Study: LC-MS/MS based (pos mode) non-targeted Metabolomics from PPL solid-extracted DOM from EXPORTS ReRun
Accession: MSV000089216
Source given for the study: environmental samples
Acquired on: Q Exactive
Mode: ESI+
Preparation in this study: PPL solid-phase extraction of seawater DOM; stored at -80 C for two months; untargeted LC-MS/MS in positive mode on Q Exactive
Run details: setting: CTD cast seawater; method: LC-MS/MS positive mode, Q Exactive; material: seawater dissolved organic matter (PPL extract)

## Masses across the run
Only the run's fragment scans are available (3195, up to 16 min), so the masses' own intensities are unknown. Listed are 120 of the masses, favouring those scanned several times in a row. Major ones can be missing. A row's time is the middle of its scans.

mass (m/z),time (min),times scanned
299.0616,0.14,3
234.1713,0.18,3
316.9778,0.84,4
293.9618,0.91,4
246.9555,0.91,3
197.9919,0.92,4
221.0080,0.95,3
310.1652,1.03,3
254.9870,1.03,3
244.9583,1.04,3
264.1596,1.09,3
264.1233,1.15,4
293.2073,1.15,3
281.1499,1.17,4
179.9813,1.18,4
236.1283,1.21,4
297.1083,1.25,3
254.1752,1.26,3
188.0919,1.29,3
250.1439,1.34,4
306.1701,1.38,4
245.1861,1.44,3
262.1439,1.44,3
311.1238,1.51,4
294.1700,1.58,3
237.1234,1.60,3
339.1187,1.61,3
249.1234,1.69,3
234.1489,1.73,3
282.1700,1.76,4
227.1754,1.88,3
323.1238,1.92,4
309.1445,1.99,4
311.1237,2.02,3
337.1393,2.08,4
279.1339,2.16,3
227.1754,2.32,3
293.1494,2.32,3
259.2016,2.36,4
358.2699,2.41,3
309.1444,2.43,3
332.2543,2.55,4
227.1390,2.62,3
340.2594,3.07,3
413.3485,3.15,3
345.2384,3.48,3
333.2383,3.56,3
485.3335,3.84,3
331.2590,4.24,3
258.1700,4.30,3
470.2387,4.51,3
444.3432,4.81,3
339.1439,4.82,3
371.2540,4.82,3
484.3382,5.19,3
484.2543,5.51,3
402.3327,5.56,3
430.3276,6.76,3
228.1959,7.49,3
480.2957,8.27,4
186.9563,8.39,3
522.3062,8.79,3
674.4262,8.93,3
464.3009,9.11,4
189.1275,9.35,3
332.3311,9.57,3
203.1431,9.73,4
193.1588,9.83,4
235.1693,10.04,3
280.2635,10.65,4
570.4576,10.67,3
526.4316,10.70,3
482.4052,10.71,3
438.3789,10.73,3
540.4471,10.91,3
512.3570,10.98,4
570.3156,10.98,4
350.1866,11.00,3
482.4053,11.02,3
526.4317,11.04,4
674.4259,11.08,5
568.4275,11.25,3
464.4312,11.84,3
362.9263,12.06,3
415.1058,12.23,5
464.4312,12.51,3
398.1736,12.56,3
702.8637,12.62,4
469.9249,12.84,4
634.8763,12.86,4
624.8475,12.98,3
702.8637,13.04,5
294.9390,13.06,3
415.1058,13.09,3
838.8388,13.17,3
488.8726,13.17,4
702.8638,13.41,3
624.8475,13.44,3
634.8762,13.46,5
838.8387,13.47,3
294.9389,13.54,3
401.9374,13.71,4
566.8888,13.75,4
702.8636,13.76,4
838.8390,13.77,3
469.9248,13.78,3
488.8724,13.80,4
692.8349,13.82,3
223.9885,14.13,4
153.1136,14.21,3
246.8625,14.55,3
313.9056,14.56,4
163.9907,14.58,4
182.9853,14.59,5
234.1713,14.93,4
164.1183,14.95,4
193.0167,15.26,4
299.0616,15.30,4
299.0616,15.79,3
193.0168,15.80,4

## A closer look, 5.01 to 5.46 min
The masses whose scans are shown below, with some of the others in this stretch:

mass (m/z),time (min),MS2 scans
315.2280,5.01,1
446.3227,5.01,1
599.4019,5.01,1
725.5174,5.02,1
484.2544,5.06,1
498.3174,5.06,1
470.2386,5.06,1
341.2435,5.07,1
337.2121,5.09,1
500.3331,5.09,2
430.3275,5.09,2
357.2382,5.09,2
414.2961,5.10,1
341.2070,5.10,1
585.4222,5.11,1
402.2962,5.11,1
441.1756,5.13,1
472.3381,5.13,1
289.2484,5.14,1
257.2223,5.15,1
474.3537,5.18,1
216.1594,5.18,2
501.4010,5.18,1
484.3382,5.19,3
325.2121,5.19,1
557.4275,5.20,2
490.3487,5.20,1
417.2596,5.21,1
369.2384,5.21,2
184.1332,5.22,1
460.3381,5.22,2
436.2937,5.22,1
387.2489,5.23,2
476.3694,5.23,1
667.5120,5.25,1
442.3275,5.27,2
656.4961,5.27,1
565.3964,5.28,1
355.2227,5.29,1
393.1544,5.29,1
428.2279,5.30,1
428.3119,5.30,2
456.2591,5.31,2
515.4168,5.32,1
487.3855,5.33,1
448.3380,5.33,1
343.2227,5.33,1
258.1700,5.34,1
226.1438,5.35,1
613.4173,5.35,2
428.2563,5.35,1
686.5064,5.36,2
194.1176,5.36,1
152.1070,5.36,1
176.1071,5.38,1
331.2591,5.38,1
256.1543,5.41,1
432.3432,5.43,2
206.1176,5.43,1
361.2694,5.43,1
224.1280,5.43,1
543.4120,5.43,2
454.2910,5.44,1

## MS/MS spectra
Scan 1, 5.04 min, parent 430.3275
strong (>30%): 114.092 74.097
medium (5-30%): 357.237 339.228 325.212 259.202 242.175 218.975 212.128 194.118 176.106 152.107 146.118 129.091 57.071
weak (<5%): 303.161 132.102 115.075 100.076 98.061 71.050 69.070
Tentative composition C22H44N3O5+. Another ion of the same compound would help confirm this.

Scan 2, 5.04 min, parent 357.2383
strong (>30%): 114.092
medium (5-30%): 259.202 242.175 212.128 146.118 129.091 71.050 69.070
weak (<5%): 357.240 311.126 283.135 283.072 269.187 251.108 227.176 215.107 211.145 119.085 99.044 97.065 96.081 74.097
Assigned ions: 259.202 C13H27N2O3+, 242.175 C13H24NO3+, 114.092 C6H12NO+. Likely formula C18H32N2O5 ([M+H]+, ion C18H33N2O5+). Likely class: Fatty Acyls.
Ranked candidates for C18H32N2O5 [M+H]+:
COC(=O)CCCCCNC(=O)CCCCCNC(=O)CCC(C)=O (in silico): 0.10
something else: 0.90

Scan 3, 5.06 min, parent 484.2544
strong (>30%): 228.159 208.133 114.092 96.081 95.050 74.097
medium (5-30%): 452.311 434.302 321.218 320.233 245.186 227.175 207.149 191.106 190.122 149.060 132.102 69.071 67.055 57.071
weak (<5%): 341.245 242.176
By mass alone: 114.092 C6H12NO+, 96.081 C6H10N+, 95.050 C6H7O+, 74.097 C4H12N+, 67.055 C5H7+.

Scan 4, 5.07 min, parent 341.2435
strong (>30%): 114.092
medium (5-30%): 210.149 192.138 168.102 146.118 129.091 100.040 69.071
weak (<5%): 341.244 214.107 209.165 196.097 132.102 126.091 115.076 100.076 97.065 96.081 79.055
Peaks explained: 210.149 C12H20NO2+, 146.118 C7H16NO2+, 114.092 C6H12NO+, 100.040 C4H6NO2+. The ion is C18H33N2O4+. May be an in-source fragment.

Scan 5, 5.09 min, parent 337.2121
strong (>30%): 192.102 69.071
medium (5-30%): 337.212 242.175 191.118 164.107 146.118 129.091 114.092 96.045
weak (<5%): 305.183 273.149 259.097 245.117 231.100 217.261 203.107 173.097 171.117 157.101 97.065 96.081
Assigned ions: 192.102 C11H14NO2+, 114.092 C6H12NO+, 96.045 C5H6NO+, 69.071 C5H9+. Likely formula C18H28N2O4 ([M+H]+, ion C18H29N2O4+).

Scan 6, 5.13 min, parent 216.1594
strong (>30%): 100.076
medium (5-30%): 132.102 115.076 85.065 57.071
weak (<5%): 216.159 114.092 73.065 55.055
Fragment formulas: 132.102 C6H14NO2+, 115.076 C6H11O2+, 100.076 C5H10NO+, 57.071 C4H9+. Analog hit: Val-C5:0 | CCCCC(=O)NC(C(=O)O)C(C)C | [M+H]+ | delta +14.0157 | +CH2. So [M+H]+ of C11H21NO3. Suggests one more CH2 (methylated form or homolog).

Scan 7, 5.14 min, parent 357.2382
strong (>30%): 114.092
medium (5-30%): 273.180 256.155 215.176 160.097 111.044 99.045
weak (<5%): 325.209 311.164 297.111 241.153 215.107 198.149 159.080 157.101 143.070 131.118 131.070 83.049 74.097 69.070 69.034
Assigned product ions: 114.092 C6H12NO+, 111.044 C6H7O2+. Likely formula C18H32N2O5 ([M+H]+, ion C18H33N2O5+). Likely class: Fatty Acyls.

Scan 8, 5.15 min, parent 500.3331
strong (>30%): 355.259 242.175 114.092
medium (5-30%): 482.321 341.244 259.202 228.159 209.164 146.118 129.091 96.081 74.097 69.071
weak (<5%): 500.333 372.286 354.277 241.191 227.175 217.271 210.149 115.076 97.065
Assigned product ions: 242.175 C13H24NO3+, 228.159 C12H22NO3+, 114.092 C6H12NO+, 74.097 C4H12N+. Likely formula C25H45N3O7 ([M+H]+, ion C25H46N3O7+). Likely class: Fatty Acyls.

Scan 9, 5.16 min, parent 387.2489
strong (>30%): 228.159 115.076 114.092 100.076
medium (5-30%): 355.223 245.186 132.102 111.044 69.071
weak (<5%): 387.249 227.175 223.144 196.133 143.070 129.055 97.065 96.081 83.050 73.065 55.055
Fragments: 228.159 C12H22NO3+, 132.102 C6H14NO2+, 115.076 C6H11O2+, 114.092 C6H12NO+, 111.044 C6H7O2+, 100.076 C5H10NO+. Likely formula C19H34N2O6 ([M+H]+, ion C19H35N2O6+).

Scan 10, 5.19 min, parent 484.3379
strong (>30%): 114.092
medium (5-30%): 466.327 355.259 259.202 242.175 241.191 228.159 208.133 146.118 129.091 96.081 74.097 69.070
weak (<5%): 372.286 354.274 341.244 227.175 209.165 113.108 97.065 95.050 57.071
Assigned ions: 242.175 C13H24NO3+, 208.133 C12H18NO2+, 114.092 C6H12NO+, 74.097 C4H12N+. Likely formula C25H45N3O6 ([M+H]+, ion C25H46N3O6+). Likely class: Fatty Acyls.

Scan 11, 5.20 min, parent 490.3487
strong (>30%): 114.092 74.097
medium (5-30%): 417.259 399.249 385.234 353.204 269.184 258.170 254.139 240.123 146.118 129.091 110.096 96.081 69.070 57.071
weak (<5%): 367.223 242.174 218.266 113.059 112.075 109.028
The ion is C24H48N3O7+. Another ion of the same compound would help confirm this.

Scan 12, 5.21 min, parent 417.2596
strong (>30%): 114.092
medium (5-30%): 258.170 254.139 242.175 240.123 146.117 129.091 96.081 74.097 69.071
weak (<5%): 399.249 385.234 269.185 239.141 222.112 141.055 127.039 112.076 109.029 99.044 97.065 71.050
The ion is C20H37N2O7+. Likely class: Fatty Acyls.

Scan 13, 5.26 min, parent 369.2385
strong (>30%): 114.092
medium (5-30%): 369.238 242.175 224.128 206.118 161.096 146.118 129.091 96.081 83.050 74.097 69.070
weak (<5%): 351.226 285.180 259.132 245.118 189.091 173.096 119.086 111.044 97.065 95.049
Assigned product ions: 224.128 C12H18NO3+, 146.118 C7H16NO2+, 114.092 C6H12NO+, 96.081 C6H10N+, 83.050 C5H7O+, 74.097 C4H12N+. The ion is C19H33N2O5+. Likely class: Fatty Acyls. May be an in-source fragment.

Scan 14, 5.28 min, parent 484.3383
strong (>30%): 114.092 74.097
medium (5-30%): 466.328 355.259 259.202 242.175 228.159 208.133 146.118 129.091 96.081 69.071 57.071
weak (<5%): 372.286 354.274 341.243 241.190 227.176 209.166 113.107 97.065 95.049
Peaks explained: 242.175 C13H24NO3+, 114.092 C6H12NO+, 74.097 C4H12N+. Likely formula C25H45N3O6 ([M+H]+, ion C25H46N3O6+). Likely class: Fatty Acyls.

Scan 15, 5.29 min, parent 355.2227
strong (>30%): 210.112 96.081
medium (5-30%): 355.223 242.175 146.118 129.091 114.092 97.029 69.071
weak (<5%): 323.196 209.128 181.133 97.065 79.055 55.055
Fragment formulas: 210.112 C11H16NO3+, 96.081 C6H10N+. Likely formula C18H30N2O5 ([M+H]+, ion C18H31N2O5+).

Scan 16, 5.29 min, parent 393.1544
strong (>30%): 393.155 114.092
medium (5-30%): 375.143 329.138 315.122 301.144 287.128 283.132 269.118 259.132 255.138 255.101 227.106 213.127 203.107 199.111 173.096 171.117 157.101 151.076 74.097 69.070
Peaks explained: 287.128 C17H19O4+, 269.118 C17H17O3+, 157.101 C12H13+. Likely formula C20H24O8 ([M+H]+, ion C20H25O8+).
Ranked candidates for C20H24O8 [M+H]+:
CC1C(=O)OC2CC34C5CC(C(C)(C)C)C36CC(=O)OC6OC4(C(=O)O5)C21O: 0.08
CC1C(C)C23C(OC(=O)C2O)OC24C(=O)OC1C32C(C)C1OC(=O)C(C)C14C: 0.07
CC1C(=O)OC2CC34C5CC(C(C)(C)C)C36C(OC(=O)C6O)OC4(C(=O)O5)C21: 0.06
CC1=CC(=O)C(O)C2(C)C1CC1OC(=O)C(C)C(CC(=O)O)C13COC(=O)C23: 0.06
CC1C(=O)OC2C1C13OC4OC(=O)CC45C(C(C)(C)C)CC(OC1=O)C35C2O: 0.05
something else: 0.68

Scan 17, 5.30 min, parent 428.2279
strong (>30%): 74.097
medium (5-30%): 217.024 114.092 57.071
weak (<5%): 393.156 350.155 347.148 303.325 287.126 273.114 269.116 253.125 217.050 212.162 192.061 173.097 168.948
By mass alone: 114.092 C6H12NO+, 74.097 C4H12N+.

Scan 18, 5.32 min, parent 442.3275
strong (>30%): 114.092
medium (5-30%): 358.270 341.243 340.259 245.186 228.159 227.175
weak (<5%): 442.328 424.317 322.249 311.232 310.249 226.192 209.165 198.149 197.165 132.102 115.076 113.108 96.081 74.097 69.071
Assigned ions: 228.159 C12H22NO3+, 114.092 C6H12NO+. Likely formula C23H43N3O5 ([M+H]+, ion C23H44N3O5+).

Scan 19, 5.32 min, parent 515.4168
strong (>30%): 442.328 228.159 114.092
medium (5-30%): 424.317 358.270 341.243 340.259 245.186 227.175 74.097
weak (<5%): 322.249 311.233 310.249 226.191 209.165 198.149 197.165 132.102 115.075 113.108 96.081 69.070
By mass alone: 114.092 C6H12NO+, 74.097 C4H12N+. Candidate ion formulas, none certain: C27H55N4O5+, score 0.09.

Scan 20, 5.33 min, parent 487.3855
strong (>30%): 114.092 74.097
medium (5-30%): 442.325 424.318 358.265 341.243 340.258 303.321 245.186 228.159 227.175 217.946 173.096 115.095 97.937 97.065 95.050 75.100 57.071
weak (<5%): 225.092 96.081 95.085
By mass alone: 114.092 C6H12NO+, 97.065 C6H9O+, 95.050 C6H7O+, 74.097 C4H12N+, 57.071 C4H9+. Candidate ion formulas, none certain: C25H51N4O5+, score 0.26.

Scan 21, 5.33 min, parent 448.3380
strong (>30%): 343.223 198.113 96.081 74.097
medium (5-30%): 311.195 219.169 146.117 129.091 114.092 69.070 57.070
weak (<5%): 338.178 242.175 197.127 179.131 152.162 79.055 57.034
Likely formula C11H21NO3 ([2M+NH4]+, ion C22H46N3O6+). Another ion of the same compound would help confirm this.

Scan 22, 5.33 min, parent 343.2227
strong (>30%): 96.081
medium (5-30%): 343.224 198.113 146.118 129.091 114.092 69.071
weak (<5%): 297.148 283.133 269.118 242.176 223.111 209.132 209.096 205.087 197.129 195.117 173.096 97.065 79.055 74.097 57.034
Fragment formulas: 198.113 C10H16NO3+, 146.118 C7H16NO2+, 129.091 C7H13O2+, 114.092 C6H12NO+, 96.081 C6H10N+, 69.071 C5H9+. Likely formula C17H30N2O5 ([M+H]+, ion C17H31N2O5+).

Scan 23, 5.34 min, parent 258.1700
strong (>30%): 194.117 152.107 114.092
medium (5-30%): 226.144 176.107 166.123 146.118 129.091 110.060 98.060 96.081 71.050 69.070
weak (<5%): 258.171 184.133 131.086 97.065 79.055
Mass differences fit CH4O to 226.144. Assigned product ions: 194.117 C11H16NO2+, 152.107 C9H14NO+. Likely formula C13H23NO4 ([M+H]+, ion C13H24NO4+). Likely class: Fatty Acyls.

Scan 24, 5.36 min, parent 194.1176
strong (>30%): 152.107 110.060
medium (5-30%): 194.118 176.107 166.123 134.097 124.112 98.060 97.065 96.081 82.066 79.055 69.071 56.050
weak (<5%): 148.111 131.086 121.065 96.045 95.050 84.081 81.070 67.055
Assigned ions: 152.107 C9H14NO+, 110.060 C6H8NO+, 98.060 C5H8NO+. The ion is C11H16NO2+.

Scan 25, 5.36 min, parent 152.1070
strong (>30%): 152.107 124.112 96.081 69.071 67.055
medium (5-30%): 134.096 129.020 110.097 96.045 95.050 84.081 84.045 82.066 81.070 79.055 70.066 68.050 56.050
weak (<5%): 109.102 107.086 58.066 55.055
Assigned ions: 124.112 C8H14N+, 96.081 C6H10N+, 69.071 C5H9+. The ion is C9H14NO+.

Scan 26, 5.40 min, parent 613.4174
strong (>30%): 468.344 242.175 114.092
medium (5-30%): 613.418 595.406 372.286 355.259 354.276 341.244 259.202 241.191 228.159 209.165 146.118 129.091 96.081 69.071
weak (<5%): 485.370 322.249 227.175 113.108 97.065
Peaks explained: 468.344 C25H46N3O5+, 355.259 C19H35N2O4+, 259.202 C13H27N2O3+, 242.175 C13H24NO3+, 228.159 C12H22NO3+, 114.092 C6H12NO+. Likely formula C31H56N4O8 ([M+H]+, ion C31H57N4O8+). Likely class: Fatty Acyls.

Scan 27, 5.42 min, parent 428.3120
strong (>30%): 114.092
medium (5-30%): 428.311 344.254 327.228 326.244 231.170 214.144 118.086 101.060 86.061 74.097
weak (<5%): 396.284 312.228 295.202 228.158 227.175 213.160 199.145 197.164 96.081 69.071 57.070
Fragment formulas: 214.144 C11H20NO3+, 114.092 C6H12NO+, 101.060 C5H9O2+, 74.097 C4H12N+. Likely formula C22H41N3O5 ([M+H]+, ion C22H42N3O5+). Likely class: Fatty Acyls.

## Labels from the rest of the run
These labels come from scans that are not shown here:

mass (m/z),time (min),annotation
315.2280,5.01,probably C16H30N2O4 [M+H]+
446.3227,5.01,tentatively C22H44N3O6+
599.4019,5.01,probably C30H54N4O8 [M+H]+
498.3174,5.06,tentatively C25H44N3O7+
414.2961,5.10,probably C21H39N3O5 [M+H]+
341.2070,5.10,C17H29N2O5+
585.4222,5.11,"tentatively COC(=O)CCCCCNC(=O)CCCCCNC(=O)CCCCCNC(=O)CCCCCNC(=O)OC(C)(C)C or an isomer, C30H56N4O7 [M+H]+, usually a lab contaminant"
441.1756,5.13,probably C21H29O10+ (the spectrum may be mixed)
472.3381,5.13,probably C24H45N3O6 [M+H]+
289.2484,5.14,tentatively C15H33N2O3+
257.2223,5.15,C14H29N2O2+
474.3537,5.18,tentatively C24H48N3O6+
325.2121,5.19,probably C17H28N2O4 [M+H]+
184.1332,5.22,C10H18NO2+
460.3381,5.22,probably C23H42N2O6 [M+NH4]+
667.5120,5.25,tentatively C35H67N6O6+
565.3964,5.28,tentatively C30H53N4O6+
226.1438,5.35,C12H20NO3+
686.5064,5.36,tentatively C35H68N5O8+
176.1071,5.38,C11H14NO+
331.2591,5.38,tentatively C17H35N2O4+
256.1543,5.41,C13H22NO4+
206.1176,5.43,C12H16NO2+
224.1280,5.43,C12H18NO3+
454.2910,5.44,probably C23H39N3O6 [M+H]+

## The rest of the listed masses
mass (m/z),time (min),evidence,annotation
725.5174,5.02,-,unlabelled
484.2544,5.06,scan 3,unlabelled
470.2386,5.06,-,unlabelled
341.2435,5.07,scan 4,C18H33N2O4+
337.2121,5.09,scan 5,probably C18H28N2O4 [M+H]+
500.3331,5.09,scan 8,probably C25H45N3O7 [M+H]+
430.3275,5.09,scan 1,tentatively C22H44N3O5+
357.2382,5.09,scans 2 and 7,probably C18H32N2O5 [M+H]+
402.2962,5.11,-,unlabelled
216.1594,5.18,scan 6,probably C11H21NO3 [M+H]+
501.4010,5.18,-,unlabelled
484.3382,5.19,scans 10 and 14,probably C25H45N3O6 [M+H]+
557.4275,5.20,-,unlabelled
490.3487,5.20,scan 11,probably C24H48N3O7+
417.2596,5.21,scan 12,C20H37N2O7+
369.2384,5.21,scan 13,C19H33N2O5+
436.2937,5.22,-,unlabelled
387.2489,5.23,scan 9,probably C19H34N2O6 [M+H]+
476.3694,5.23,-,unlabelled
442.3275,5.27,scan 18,probably C23H43N3O5 [M+H]+
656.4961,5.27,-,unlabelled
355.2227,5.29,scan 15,probably C18H30N2O5 [M+H]+
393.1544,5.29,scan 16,probably C20H24O8 [M+H]+
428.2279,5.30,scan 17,unlabelled
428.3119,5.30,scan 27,probably C22H41N3O5 [M+H]+
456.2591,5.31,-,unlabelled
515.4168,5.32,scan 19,unlabelled
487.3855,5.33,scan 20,unlabelled
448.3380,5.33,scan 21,probably C11H21NO3 [2M+NH4]+
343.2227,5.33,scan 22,probably C17H30N2O5 [M+H]+
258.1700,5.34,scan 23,probably C13H23NO4 [M+H]+
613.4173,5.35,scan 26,probably C31H56N4O8 [M+H]+
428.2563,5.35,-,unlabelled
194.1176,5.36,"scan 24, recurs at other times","C11H16NO2+ (perhaps background, or a peak's tail)"
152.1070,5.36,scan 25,C9H14NO+
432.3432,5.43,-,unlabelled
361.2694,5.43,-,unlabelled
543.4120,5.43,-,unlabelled